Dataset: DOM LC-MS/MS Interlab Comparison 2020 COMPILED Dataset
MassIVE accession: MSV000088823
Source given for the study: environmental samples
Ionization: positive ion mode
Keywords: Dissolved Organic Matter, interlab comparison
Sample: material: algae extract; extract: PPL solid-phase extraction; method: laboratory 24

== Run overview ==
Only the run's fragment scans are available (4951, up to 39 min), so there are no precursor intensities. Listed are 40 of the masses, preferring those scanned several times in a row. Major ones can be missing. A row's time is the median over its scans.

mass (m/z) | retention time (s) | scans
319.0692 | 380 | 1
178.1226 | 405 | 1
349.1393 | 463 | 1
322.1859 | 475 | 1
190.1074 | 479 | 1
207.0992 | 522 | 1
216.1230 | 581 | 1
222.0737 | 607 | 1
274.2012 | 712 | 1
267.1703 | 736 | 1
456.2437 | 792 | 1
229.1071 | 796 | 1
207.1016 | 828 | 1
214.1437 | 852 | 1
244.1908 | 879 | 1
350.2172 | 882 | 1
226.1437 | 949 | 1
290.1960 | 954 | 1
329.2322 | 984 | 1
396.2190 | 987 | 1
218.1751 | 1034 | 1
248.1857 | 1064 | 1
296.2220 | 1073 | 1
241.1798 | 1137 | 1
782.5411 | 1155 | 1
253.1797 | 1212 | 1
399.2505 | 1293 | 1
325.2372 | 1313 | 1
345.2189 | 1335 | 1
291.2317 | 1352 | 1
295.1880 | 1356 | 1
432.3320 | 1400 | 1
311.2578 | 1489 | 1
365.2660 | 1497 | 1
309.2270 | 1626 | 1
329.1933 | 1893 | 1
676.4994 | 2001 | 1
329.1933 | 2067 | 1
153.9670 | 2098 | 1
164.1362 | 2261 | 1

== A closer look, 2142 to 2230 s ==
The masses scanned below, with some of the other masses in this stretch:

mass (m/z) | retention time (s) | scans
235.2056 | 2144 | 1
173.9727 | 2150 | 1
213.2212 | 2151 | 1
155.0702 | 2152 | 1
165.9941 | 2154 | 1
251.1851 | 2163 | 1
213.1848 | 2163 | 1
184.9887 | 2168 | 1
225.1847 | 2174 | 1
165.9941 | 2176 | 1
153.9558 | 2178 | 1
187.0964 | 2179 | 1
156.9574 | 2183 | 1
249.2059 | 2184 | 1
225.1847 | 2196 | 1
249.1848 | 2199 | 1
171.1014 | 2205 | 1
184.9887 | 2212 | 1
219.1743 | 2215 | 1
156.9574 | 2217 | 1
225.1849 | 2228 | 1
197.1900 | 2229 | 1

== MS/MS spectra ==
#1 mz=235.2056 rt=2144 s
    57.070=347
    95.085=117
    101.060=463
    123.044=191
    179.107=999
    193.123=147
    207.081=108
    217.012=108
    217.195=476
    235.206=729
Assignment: Best ion formula, uncertain: C16H27O+. This spectrum alone may not be enough to confirm it.

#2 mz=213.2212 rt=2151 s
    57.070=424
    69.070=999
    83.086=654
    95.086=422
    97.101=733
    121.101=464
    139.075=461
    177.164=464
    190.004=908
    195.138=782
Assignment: Ion C14H29O+, likely [M+H]+ of C14H28O; structure open.

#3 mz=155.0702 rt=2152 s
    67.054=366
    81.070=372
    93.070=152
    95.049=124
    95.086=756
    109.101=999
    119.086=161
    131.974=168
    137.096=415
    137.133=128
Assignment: Ion C8H11O3+, likely [M+H]+ of C8H10O3; structure open.

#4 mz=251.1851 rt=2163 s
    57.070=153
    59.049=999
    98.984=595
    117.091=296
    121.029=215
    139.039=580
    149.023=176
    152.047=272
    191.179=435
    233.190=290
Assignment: Tentatively Tetrapropylene glycol, CC(O)COC(C)COC(C)COC(C)CO or a related isomer (C12H26O5, [M+H]+).

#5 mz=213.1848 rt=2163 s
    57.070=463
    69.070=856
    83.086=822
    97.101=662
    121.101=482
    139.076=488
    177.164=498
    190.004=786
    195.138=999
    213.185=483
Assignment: Ion C13H25O2+, likely [M+H]+ of C13H24O2; structure open. Confidence 0.82.
Annotated peaks: 57.070 C4H9+; 69.070 C5H9+; 83.086 C6H11+; 97.101 C7H13+; 177.164 C13H21+ loss of 2 H2O; 213.185 C13H25O2+ precursor

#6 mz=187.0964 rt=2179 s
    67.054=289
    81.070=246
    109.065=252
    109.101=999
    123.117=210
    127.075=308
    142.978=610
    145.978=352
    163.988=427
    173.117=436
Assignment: Ion C9H15O4+, likely [M+H]+ of C9H14O4; structure open.

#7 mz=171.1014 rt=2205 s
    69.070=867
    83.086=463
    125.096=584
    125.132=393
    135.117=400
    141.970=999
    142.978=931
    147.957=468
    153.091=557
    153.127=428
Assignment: Ion C9H15O3+, likely [M+H]+ of C9H14O3; structure open. Confidence 0.89.
Annotated peaks: 69.070 C5H9+; 83.086 C6H11+ loss of C3H4O3; 125.096 C8H13O+ loss of CH2O2; 153.091 C9H13O2+ loss of H2O

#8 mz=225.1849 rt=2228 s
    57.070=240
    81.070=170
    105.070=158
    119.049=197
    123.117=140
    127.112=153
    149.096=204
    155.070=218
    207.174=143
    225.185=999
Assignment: Composition C14H25O2+; not identified further. Confidence 0.96.
Annotated peaks: 57.070 C4H9+; 81.070 C6H9+; 105.070 C8H9+; 123.117 C9H15+; 127.112 C8H15O+ loss of C6H10O; 207.174 C14H23O+ loss of H2O; 225.185 C14H25O2+ precursor

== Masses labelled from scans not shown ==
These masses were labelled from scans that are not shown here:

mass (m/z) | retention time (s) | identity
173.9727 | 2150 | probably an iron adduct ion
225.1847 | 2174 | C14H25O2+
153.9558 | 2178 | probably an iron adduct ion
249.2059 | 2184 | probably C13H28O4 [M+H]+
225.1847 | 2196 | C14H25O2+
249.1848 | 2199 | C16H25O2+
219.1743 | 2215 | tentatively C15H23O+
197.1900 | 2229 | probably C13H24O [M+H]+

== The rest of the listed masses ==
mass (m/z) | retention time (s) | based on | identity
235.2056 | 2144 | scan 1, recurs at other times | tentatively C16H27O+ (perhaps background, or a peak's tail)
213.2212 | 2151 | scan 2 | probably C14H28O [M+H]+
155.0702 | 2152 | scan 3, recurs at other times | probably C8H10O3 [M+H]+ (perhaps background, or a peak's tail)
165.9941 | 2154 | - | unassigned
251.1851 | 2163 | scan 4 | tentatively Tetrapropylene glycol or an isomer, C12H26O5 [M+H]+, usually a lab contaminant
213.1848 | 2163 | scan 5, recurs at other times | probably C13H24O2 [M+H]+ (perhaps background, or a peak's tail)
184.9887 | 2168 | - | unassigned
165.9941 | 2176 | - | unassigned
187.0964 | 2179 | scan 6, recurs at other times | probably C9H14O4 [M+H]+ (perhaps background, or a peak's tail)
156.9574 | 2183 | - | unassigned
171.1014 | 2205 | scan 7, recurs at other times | probably C9H14O3 [M+H]+ (perhaps background, or a peak's tail)
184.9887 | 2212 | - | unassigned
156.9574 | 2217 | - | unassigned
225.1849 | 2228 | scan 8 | C14H25O2+